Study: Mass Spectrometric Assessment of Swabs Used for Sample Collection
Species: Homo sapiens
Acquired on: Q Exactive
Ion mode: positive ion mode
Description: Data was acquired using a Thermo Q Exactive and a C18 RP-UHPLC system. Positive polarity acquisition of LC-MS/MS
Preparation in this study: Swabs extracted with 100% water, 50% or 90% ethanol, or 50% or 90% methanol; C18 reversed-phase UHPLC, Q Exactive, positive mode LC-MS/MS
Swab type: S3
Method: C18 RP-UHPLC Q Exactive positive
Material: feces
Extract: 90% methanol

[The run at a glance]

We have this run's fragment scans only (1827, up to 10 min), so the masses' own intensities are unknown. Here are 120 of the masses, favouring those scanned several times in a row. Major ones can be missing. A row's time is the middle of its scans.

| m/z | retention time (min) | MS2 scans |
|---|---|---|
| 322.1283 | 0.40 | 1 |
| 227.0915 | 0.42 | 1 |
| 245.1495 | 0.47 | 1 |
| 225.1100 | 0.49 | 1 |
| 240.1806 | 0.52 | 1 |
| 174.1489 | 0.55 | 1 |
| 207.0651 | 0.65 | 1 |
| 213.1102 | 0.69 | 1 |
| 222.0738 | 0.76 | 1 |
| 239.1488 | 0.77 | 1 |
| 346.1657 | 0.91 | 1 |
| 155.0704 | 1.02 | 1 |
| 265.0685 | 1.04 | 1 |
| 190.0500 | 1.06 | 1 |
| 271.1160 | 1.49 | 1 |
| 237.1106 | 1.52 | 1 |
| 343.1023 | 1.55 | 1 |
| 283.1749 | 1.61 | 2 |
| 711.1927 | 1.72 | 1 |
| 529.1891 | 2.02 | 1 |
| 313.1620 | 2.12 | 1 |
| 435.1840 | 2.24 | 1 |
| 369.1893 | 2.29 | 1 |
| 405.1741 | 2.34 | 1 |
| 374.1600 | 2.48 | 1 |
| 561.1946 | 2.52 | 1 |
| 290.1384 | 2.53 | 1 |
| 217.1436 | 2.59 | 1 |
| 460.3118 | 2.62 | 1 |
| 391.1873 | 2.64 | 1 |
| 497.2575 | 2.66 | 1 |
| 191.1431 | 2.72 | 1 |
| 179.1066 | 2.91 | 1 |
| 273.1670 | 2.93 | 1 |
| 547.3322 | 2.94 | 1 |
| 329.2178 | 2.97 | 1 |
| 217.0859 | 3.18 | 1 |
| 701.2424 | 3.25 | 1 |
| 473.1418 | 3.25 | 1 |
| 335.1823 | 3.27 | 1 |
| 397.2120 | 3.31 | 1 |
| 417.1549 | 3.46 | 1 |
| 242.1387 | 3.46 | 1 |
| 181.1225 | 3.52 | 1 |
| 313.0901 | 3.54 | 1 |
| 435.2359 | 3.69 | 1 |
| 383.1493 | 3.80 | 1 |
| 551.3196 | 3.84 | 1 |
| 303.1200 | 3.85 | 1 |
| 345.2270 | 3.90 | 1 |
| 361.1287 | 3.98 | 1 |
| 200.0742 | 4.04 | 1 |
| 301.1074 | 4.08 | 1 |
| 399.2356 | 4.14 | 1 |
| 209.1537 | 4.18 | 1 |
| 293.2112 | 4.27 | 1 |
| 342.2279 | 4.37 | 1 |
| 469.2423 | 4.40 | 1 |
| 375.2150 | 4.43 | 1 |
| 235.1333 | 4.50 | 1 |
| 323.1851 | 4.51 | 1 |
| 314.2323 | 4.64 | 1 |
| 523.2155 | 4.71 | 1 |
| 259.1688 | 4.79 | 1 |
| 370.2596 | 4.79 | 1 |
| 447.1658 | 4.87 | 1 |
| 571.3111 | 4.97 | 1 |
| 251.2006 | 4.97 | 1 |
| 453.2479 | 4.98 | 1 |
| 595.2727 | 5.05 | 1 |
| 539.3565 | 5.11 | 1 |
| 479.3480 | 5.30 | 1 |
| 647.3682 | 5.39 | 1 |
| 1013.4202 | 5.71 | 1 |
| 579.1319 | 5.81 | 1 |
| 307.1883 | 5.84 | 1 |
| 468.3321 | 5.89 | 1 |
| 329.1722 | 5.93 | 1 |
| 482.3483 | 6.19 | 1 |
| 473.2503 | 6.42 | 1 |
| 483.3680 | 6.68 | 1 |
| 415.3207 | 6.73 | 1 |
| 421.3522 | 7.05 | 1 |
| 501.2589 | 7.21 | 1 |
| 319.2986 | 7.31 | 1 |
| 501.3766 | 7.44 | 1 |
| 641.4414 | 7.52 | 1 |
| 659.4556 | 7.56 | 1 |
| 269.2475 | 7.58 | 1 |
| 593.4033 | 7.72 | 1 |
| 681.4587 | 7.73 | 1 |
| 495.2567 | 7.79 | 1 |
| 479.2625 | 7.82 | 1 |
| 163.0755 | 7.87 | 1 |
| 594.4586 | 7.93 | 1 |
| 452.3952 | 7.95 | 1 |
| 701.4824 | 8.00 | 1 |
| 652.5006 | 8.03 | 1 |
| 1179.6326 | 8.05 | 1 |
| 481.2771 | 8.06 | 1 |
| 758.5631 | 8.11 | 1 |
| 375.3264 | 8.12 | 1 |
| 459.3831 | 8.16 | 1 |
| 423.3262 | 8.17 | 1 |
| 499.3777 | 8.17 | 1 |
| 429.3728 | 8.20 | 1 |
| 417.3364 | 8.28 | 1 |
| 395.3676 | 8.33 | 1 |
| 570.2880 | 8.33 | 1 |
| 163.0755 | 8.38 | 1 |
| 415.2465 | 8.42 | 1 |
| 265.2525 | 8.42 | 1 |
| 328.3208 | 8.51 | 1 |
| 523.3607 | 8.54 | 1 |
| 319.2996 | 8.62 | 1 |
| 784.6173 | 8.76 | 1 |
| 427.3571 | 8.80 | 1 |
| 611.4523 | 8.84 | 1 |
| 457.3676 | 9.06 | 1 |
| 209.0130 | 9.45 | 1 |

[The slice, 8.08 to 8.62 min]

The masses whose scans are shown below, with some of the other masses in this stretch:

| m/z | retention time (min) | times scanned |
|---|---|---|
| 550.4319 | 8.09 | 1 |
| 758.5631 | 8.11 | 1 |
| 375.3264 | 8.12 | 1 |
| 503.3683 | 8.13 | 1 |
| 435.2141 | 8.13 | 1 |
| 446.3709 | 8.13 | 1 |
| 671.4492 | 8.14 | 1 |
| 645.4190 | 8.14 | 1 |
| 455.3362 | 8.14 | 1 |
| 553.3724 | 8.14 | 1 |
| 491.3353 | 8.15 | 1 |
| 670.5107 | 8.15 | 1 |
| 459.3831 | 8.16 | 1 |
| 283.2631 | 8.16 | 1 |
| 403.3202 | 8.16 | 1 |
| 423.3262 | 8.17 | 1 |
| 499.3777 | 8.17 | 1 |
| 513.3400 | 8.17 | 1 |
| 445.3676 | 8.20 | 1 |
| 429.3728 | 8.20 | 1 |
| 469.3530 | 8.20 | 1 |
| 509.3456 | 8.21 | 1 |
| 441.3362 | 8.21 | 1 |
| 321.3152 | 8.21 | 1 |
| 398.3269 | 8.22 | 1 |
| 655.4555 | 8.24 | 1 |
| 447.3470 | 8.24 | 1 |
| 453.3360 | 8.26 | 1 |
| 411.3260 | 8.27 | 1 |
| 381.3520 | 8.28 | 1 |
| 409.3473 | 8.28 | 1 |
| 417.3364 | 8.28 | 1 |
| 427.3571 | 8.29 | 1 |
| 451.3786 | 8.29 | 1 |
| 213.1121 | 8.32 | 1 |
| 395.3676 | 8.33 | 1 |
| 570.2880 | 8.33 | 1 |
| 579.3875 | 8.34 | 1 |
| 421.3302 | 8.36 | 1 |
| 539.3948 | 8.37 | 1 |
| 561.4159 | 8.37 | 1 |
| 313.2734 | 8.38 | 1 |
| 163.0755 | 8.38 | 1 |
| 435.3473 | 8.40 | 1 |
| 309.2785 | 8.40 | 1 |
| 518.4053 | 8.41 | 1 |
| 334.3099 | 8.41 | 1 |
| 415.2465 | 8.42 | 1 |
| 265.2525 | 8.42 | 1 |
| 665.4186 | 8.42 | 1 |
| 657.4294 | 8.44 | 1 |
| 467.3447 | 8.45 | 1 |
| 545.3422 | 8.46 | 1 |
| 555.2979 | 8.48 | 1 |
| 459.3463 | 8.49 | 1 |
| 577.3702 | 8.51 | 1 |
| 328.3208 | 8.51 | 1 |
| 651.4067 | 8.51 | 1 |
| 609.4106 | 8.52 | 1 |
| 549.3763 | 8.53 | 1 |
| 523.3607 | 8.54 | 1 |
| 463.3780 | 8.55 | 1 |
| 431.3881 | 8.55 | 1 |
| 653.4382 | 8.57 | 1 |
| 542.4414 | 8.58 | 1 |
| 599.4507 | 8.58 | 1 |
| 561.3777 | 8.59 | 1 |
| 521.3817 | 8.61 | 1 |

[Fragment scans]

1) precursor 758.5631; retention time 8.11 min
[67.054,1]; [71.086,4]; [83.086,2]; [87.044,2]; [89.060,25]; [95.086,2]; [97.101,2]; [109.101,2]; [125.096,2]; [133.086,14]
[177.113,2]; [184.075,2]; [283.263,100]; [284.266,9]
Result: Tentatively CCCCCCCCCCCCCCCC(=O)OCCOCCOCCOCCOCCOCCOCCOCCOCCOCCOCCO or a related isomer (C38H76O13, [M+NH4]+).
Peak formulas, by exact mass:
283.263: C18H35O2+
89.060: C4H9O2+
71.086: C5H11+

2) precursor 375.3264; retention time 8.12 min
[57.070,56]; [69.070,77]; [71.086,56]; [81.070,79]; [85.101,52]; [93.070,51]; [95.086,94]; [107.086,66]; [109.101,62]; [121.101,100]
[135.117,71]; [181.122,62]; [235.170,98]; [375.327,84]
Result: Ion C25H43O2+; neutral C25H42O2, RDBE 5; structure open.
Peak formulas, by exact mass:
375.327: precursor
235.170: C15H23O2+
181.122: C11H17O2+
135.117: C10H15+
109.101: C8H13+
107.086: C8H11+
95.086: C7H11+
93.070: C7H9+
85.101: C6H13+
81.070: C6H9+
71.086: C5H11+
69.070: C5H9+
57.070: C4H9+

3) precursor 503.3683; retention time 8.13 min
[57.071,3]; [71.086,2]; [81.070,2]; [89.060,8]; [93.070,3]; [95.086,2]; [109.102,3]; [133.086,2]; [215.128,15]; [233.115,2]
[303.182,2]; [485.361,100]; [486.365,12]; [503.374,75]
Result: Ion C29H52NaO5+, likely [M+Na]+ of C29H52O5; structure open.
Peak formulas, by exact mass:
503.374: precursor
485.361: C29H50NaO4+ (H2O lost)
215.128: C11H19O4+

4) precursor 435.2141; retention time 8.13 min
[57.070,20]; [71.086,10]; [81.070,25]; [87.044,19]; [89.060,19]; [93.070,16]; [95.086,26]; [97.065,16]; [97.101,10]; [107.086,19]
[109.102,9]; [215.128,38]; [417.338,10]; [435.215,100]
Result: By mass alone: 109.102 C8H13+, 107.086 C8H11+, 97.101 C7H13+, 97.065 C6H9O+, 95.086 C7H11+, 93.070 C7H9+, 89.060 C4H9O2+, 87.044 C4H7O2+, 81.070 C6H9+, 71.086 C5H11+, 57.070 C4H9+. Commonly read as 89.060 (polyethylene glycol unit), though other structures fit. Tentative formulas, best first: C20H36O8P+, score 0.27.

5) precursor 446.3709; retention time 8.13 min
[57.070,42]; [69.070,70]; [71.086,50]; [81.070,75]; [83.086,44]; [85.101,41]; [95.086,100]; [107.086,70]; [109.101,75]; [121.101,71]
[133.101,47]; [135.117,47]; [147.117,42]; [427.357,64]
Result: Best ion formula, uncertain: C29H49O3+. The selected precursor is its M+1 isotope peak.

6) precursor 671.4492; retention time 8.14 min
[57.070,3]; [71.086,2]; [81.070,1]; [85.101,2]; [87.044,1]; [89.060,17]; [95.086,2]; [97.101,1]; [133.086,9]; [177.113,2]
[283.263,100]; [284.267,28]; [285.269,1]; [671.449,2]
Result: By mass alone: 89.060 C4H9O2+. Commonly read as 89.060 (polyethylene glycol unit), though other structures fit. Tentative formulas, best first: C33H68O11P+, score 0.46; C38H64NaO8+, score 0.41; C40H63O8+, score 0.09.

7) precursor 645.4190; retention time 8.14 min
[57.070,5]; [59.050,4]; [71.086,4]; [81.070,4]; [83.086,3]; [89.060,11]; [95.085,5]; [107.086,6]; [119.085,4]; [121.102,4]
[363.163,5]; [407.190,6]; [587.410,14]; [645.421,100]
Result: Ion C32H62NaO11+, likely [M+Na]+ of C32H62O11; structure open. This ion alone may not settle the call.
Peak formulas, by exact mass:
645.421: precursor
363.163: C14H28NaO9+
119.085: C9H11+
107.086: C8H11+
95.085: C7H11+
89.060: C4H9O2+
83.086: C6H11+
81.070: C6H9+
71.086: C5H11+
59.050: C3H7O+
57.070: C4H9+

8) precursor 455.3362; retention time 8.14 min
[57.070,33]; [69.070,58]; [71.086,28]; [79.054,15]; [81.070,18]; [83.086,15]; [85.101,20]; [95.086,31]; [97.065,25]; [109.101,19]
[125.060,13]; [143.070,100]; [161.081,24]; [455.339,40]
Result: Tentative formulas, best first: C26H47O6+, score 0.89. If right, neutral C26H46O6, [M+H]+. If C26H47O6+: fragment formulas: 161.081 C7H13O4+, 143.070 C7H11O3+, 125.060 C7H9O2+, 109.101 C8H13+, 97.065 C6H9O+, 95.086 C7H11+, 85.101 C6H13+, 83.086 C6H11+, 81.070 C6H9+, 79.054 C6H7+, 71.086 C5H11+, 69.070 C5H9+, 57.070 C4H9+.

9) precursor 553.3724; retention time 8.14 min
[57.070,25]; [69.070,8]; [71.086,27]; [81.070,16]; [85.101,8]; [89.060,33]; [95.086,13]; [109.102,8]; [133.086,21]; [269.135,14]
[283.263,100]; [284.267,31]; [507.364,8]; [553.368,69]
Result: By mass alone: 109.102 C8H13+, 95.086 C7H11+, 89.060 C4H9O2+, 85.101 C6H13+, 81.070 C6H9+, 71.086 C5H11+, 69.070 C5H9+, 57.070 C4H9+. Commonly read as 89.060 (polyethylene glycol unit), though other structures fit.

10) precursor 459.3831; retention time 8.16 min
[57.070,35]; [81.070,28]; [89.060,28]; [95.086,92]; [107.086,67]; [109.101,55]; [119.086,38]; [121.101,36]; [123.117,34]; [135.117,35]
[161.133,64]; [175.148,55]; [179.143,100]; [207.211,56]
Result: The ion is C30H51O3+.
Peak formulas, by exact mass:
207.211: C15H27+
179.143: C12H19O+
175.148: C13H19+
161.133: C12H17+
135.117: C10H15+
123.117: C9H15+
119.086: C9H11+
109.101: C8H13+
107.086: C8H11+
95.086: C7H11+
81.070: C6H9+
57.070: C4H9+

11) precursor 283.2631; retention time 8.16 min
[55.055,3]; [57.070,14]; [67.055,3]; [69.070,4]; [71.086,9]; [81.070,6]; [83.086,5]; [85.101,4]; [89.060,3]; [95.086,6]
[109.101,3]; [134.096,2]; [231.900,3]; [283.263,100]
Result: The ion is C18H35O2+.
Peak formulas, by exact mass:
283.263: precursor
109.101: C8H13+
95.086: C7H11+
85.101: C6H13+
83.086: C6H11+
81.070: C6H9+
71.086: C5H11+
69.070: C5H9+
67.055: C5H7+
57.070: C4H9+
55.055: C4H7+

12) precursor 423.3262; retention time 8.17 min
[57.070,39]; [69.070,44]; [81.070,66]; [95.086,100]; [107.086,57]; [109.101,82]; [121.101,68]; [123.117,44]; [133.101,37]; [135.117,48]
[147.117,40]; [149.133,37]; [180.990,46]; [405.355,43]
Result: The ion is C29H43O2+.
Peak formulas, by exact mass:
149.133: C11H17+
147.117: C11H15+
135.117: C10H15+
123.117: C9H15+
109.101: C8H13+
107.086: C8H11+
95.086: C7H11+
81.070: C6H9+
69.070: C5H9+
57.070: C4H9+

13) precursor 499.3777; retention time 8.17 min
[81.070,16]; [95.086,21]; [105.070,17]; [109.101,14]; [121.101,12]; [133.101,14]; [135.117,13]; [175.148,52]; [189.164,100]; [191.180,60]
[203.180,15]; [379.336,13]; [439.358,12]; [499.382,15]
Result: The ion is C32H51O4+. Class: Prenol lipids.
Peak formulas, by exact mass:
499.382: precursor
439.358: C30H47O2+ (C2H4O2 lost)
379.336: C28H43+
203.180: C15H23+
191.180: C14H23+
189.164: C14H21+
175.148: C13H19+
135.117: C10H15+
109.101: C8H13+
105.070: C8H9+
95.086: C7H11+
81.070: C6H9+

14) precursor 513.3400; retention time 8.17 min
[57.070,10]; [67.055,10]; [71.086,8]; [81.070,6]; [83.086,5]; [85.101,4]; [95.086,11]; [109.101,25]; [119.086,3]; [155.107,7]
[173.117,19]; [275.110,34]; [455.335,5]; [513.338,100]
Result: [M+Na]+ of C26H50O8; probably CCCCCCCCCCCCCCCC(=O)OCCOCCOCCOCCOCC(=O)O or a near isomer. This scan alone may not settle the call.
Peak formulas, by exact mass:
513.338: precursor
455.335: C24H48NaO6+ (C2H2O2 lost)
275.110: C10H20NaO7+
173.117: C9H17O3+
155.107: C9H15O2+
119.086: C9H11+
109.101: C8H13+
95.086: C7H11+
85.101: C6H13+
83.086: C6H11+
81.070: C6H9+
71.086: C5H11+
67.055: C5H7+
57.070: C4H9+

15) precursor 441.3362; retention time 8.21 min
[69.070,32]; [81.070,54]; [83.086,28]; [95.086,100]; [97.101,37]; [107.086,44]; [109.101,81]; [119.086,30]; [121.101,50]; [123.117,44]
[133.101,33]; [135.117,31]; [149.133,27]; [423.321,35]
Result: Level 3: related to the [M+H-H2O]+ ion of enoxolone, CC1(C(=O)O)CCC2(C)CCC3(C)C(=CC(=O)C4C5(C)CCC(O)C(C)(C)C5CCC43C)C2C1, with -C (-12.0000 Da). 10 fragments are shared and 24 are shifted. Ion formula C29H45O3+. Treat the relationship as a lead only.
Peak formulas, by exact mass:
149.133: C11H17+
135.117: C10H15+
123.117: C9H15+
119.086: C9H11+
109.101: C8H13+
107.086: C8H11+
97.101: C7H13+
95.086: C7H11+
83.086: C6H11+
81.070: C6H9+
69.070: C5H9+

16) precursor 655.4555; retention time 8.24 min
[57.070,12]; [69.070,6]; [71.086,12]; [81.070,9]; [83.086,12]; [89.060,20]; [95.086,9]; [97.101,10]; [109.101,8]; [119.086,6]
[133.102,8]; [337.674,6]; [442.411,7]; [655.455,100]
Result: By mass alone: 119.086 C9H11+, 109.101 C8H13+, 97.101 C7H13+, 95.086 C7H11+, 89.060 C4H9O2+, 83.086 C6H11+, 81.070 C6H9+, 71.086 C5H11+, 69.070 C5H9+, 57.070 C4H9+. Commonly read as 89.060 (polyethylene glycol unit), though other structures fit. Tentative formulas, best first: C40H63O7+, score 0.46.

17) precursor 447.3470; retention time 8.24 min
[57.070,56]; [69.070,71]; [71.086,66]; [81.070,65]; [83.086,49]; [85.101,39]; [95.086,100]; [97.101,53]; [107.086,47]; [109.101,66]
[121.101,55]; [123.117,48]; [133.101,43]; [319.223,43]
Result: Best ion formula, uncertain: C28H47O4+. This scan alone may not settle the call.
Peak formulas, by exact mass:
123.117: C9H15+
109.101: C8H13+
107.086: C8H11+
97.101: C7H13+
95.086: C7H11+
85.101: C6H13+
83.086: C6H11+
81.070: C6H9+
71.086: C5H11+
69.070: C5H9+
57.070: C4H9+

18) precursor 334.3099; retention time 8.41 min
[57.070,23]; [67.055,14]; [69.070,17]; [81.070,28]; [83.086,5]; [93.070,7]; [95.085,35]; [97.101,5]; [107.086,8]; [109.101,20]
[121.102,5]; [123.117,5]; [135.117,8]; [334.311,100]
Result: The ion is C22H40NO+. Class: Fatty Acyls.
Peak formulas, by exact mass:
334.311: precursor
135.117: C10H15+
123.117: C9H15+
109.101: C8H13+
107.086: C8H11+
97.101: C7H13+
95.085: C7H11+
93.070: C7H9+
83.086: C6H11+
81.070: C6H9+
69.070: C5H9+
67.055: C5H7+
57.070: C4H9+

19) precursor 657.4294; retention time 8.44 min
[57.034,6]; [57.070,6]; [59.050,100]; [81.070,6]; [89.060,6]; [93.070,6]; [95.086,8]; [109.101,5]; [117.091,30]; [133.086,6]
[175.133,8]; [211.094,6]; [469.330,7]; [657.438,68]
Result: By mass alone: 117.091 C6H13O2+, 109.101 C8H13+, 95.086 C7H11+, 93.070 C7H9+, 89.060 C4H9O2+, 81.070 C6H9+, 59.050 C3H7O+, 57.070 C4H9+, 57.034 C3H5O+.

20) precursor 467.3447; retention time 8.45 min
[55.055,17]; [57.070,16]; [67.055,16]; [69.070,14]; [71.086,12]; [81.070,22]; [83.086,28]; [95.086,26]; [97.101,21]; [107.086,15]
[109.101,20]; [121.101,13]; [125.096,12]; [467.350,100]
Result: By mass alone: 109.101 C8H13+, 107.086 C8H11+, 97.101 C7H13+, 95.086 C7H11+, 83.086 C6H11+, 81.070 C6H9+, 71.086 C5H11+, 69.070 C5H9+, 67.055 C5H7+, 57.070 C4H9+, 55.055 C4H7+.

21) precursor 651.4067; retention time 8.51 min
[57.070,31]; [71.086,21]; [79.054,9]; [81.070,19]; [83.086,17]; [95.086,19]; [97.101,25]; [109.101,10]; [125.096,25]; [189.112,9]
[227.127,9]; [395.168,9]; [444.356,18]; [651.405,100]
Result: By mass alone: 109.101 C8H13+, 97.101 C7H13+, 95.086 C7H11+, 83.086 C6H11+, 81.070 C6H9+, 79.054 C6H7+, 71.086 C5H11+, 57.070 C4H9+. Tentative formulas, best first: C34H60NaO10+, score 0.25.

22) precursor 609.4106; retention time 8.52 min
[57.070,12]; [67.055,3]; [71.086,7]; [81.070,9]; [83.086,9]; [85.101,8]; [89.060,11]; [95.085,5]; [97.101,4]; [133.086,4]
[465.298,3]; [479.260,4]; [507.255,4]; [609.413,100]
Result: By mass alone: 97.101 C7H13+, 95.085 C7H11+, 89.060 C4H9O2+, 85.101 C6H13+, 83.086 C6H11+, 81.070 C6H9+, 71.086 C5H11+, 67.055 C5H7+, 57.070 C4H9+. Commonly read as 89.060 (polyethylene glycol unit), though other structures fit. Tentative formulas, best first: C33H57N2O8+, score 0.50.

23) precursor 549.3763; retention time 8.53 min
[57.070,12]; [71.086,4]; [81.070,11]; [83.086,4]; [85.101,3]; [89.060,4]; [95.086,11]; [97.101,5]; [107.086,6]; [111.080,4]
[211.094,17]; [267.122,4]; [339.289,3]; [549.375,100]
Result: Best ion formula, uncertain: C30H54NaO7+.
Peak formulas, by exact mass:
549.375: precursor
267.122: C12H20NaO5+
211.094: C9H16NaO4+
111.080: C7H11O+
107.086: C8H11+
97.101: C7H13+
95.086: C7H11+
85.101: C6H13+
83.086: C6H11+
81.070: C6H9+
71.086: C5H11+
57.070: C4H9+

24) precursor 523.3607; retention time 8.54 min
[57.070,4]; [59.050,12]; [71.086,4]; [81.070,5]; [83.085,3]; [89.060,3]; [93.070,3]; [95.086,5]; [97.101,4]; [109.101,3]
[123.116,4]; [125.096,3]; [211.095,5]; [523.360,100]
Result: Best ion formula, uncertain: C28H52NaO7+.
Peak formulas, by exact mass:
523.360: precursor
211.095: C9H16NaO4+
123.116: C9H15+
109.101: C8H13+
97.101: C7H13+
95.086: C7H11+
93.070: C7H9+
83.085: C6H11+
81.070: C6H9+
71.086: C5H11+
59.050: C3H7O+
57.070: C4H9+

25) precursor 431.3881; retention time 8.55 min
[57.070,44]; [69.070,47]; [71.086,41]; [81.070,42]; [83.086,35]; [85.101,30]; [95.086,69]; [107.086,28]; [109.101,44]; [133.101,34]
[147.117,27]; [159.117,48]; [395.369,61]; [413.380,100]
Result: Ion C29H51O2+, likely [M+H]+ of C29H50O2; structure open.
Structure candidates for C29H50O2 [M+H]+, most likely first:
Stigmast-4-ene-3,6-diol, CCC(CCC(C)C1CCC2C3CC(O)C4=CC(O)CCC4(C)C3CCC12C)C(C)C: 19%
CCC(CCC(C)C1CCC2C3CC4OC45CC(O)CCC5(C)C3CCC12C)C(C)C: 4%
24-Ethylcholest-14-ene-3,16-diol, CCC(CCC(C)C1C(O)C=C2C3CCC4CC(O)CCC4(C)C3CCC21C)C(C)C: 4%
none of these: 73%
Peak formulas, by exact mass:
413.380: C29H49O+ (H2O lost)
395.369: C29H47+ (2 H2O lost)
159.117: C12H15+
147.117: C11H15+
109.101: C8H13+
107.086: C8H11+
95.086: C7H11+
85.101: C6H13+
83.086: C6H11+
81.070: C6H9+
71.086: C5H11+
69.070: C5H9+
57.070: C4H9+

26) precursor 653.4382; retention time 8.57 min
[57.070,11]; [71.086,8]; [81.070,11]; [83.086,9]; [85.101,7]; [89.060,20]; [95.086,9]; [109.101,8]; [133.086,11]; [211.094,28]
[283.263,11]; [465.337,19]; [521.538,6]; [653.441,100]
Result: By mass alone: 109.101 C8H13+, 95.086 C7H11+, 89.060 C4H9O2+, 85.101 C6H13+, 83.086 C6H11+, 81.070 C6H9+, 71.086 C5H11+, 57.070 C4H9+. Commonly read as 89.060 (polyethylene glycol unit), though other structures fit.

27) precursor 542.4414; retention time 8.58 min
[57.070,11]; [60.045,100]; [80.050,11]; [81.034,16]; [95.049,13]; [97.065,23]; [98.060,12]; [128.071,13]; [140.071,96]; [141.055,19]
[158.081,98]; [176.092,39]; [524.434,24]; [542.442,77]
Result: Best ion formula, uncertain: C31H60NO6+. This scan alone may not settle the call.
Peak formulas, by exact mass:
542.442: precursor
524.434: C31H58NO5+ (H2O lost)
176.092: C7H14NO4+
158.081: C7H12NO3+
141.055: C7H9O3+
140.071: C7H10NO2+
128.071: C6H10NO2+
98.060: C5H8NO+
97.065: C6H9O+
95.049: C6H7O+
81.034: C5H5O+
80.050: C5H6N+
60.045: C2H6NO+
57.070: C4H9+

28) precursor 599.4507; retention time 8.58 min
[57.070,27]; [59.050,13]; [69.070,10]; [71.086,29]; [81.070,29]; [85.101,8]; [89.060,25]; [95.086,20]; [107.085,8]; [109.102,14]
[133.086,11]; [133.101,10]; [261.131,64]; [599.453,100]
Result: By mass alone: 109.102 C8H13+, 107.085 C8H11+, 95.086 C7H11+, 89.060 C4H9O2+, 85.101 C6H13+, 81.070 C6H9+, 71.086 C5H11+, 69.070 C5H9+, 59.050 C3H7O+, 57.070 C4H9+. Commonly read as 89.060 (polyethylene glycol unit), though other structures fit.

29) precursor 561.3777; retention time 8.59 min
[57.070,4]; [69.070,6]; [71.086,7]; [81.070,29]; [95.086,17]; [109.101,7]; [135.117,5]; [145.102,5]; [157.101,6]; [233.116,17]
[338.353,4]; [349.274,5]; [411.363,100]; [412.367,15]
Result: Best ion formula, uncertain: C33H53O7+.
Structure candidates for C33H52O7 [M+H]+, most likely first:
CCC(CCC(C)C1CCC2C3C(=O)C=C4CC(OC(=O)C(O)C(O)C(=O)O)CCC4(C)C3CCC12C)C(C)C (in silico): 13%
none of these: 87%
Peak formulas, by exact mass:
411.363: C29H47O+
349.274: C22H37O3+
157.101: C12H13+
145.102: C11H13+
135.117: C10H15+
109.101: C8H13+
95.086: C7H11+
81.070: C6H9+
71.086: C5H11+
69.070: C5H9+

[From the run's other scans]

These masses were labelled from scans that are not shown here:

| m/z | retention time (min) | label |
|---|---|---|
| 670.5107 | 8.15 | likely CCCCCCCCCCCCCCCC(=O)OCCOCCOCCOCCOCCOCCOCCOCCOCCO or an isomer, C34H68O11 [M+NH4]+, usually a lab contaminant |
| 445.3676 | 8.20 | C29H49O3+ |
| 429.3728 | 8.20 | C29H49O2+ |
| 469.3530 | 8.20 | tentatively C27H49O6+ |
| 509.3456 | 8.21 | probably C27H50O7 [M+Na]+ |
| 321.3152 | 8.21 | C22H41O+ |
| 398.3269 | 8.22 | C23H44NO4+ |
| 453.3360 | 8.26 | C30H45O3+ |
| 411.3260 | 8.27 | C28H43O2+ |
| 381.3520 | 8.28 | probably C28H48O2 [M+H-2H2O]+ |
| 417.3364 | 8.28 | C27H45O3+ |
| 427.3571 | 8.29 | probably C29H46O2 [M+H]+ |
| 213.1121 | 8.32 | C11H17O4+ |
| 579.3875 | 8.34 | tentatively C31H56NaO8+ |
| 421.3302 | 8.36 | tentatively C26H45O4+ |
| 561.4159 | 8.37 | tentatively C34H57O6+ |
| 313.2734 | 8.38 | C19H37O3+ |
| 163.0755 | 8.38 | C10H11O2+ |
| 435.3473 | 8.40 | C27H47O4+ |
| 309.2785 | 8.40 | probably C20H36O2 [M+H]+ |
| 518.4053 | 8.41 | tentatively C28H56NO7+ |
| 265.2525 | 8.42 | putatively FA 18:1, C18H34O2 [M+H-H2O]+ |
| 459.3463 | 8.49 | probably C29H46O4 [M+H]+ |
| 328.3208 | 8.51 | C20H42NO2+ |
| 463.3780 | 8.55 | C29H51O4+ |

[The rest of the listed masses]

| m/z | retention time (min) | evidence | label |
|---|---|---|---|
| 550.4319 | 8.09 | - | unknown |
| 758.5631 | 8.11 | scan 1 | tentatively CCCCCCCCCCCCCCCC(=O)OCCOCCOCCOCCOCCOCCOCCOCCOCCOCCOCCO or an isomer, C38H76O13 [M+NH4]+, usually a lab contaminant |
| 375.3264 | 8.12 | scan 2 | C25H43O2+ |
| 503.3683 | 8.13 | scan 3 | probably C29H52O5 [M+Na]+ |
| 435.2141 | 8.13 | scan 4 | unknown |
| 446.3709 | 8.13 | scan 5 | perhaps an isotope peak of C29H49O3+ |
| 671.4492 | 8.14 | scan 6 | unknown |
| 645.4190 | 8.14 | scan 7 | probably C32H62O11 [M+Na]+ |
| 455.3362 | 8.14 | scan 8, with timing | probably [M+H-2H2O]+ of the molecule that gives 513.3400 (likely CCCCCCCCCCCCCCCC(=O)OCCOCCOCCOCCOCC(=O)O or an isomer), usually a lab contaminant |
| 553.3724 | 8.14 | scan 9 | unknown |
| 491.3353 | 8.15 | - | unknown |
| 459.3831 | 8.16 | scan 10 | C30H51O3+ |
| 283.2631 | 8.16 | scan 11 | C18H35O2+ |
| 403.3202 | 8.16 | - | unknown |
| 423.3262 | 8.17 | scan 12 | C29H43O2+ |
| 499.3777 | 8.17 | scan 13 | C32H51O4+ |
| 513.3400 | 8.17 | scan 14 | likely CCCCCCCCCCCCCCCC(=O)OCCOCCOCCOCCOCC(=O)O or an isomer, C26H50O8 [M+Na]+, usually a lab contaminant |
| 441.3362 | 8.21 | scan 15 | C29H45O3+ |
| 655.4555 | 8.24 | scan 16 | unknown |
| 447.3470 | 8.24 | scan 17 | tentatively C28H47O4+ |
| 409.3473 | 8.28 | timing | probably [M+H-H2O]+ of the molecule that gives 427.3571 (C29H46O2) |
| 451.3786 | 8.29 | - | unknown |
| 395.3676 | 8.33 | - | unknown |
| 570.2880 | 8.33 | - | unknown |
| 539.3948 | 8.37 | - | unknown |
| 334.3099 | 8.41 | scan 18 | C22H40NO+ |
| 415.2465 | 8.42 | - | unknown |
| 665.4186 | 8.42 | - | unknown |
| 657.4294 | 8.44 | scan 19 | unknown |
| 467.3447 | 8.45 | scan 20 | unknown |
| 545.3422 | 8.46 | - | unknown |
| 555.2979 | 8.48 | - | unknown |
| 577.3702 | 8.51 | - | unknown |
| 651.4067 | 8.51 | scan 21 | unknown |
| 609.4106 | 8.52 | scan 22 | unknown |
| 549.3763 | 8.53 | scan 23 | tentatively C30H54NaO7+ |
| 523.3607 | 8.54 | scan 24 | tentatively C28H52NaO7+ |
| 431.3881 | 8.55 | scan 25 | probably C29H50O2 [M+H]+ |
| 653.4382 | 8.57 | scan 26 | unknown |
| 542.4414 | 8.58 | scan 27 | tentatively C31H60NO6+ |
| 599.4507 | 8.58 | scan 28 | unknown |
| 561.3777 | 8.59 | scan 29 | tentatively C33H53O7+ |
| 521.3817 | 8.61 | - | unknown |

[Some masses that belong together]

- At 8.17 min, 2 masses probably come from one molecule, likely CCCCCCCCCCCCCCCC(=O)OCCOCCOCCOCCOCC(=O)O or an isomer (C26H50O8), usually a lab contaminant: 513.3400 [M+Na]+ and 455.3362 [M+H-2H2O]+.
- At 8.29 min, 2 masses probably come from one molecule, C29H46O2: 427.3571 [M+H]+ and 409.3473 [M+H-H2O]+.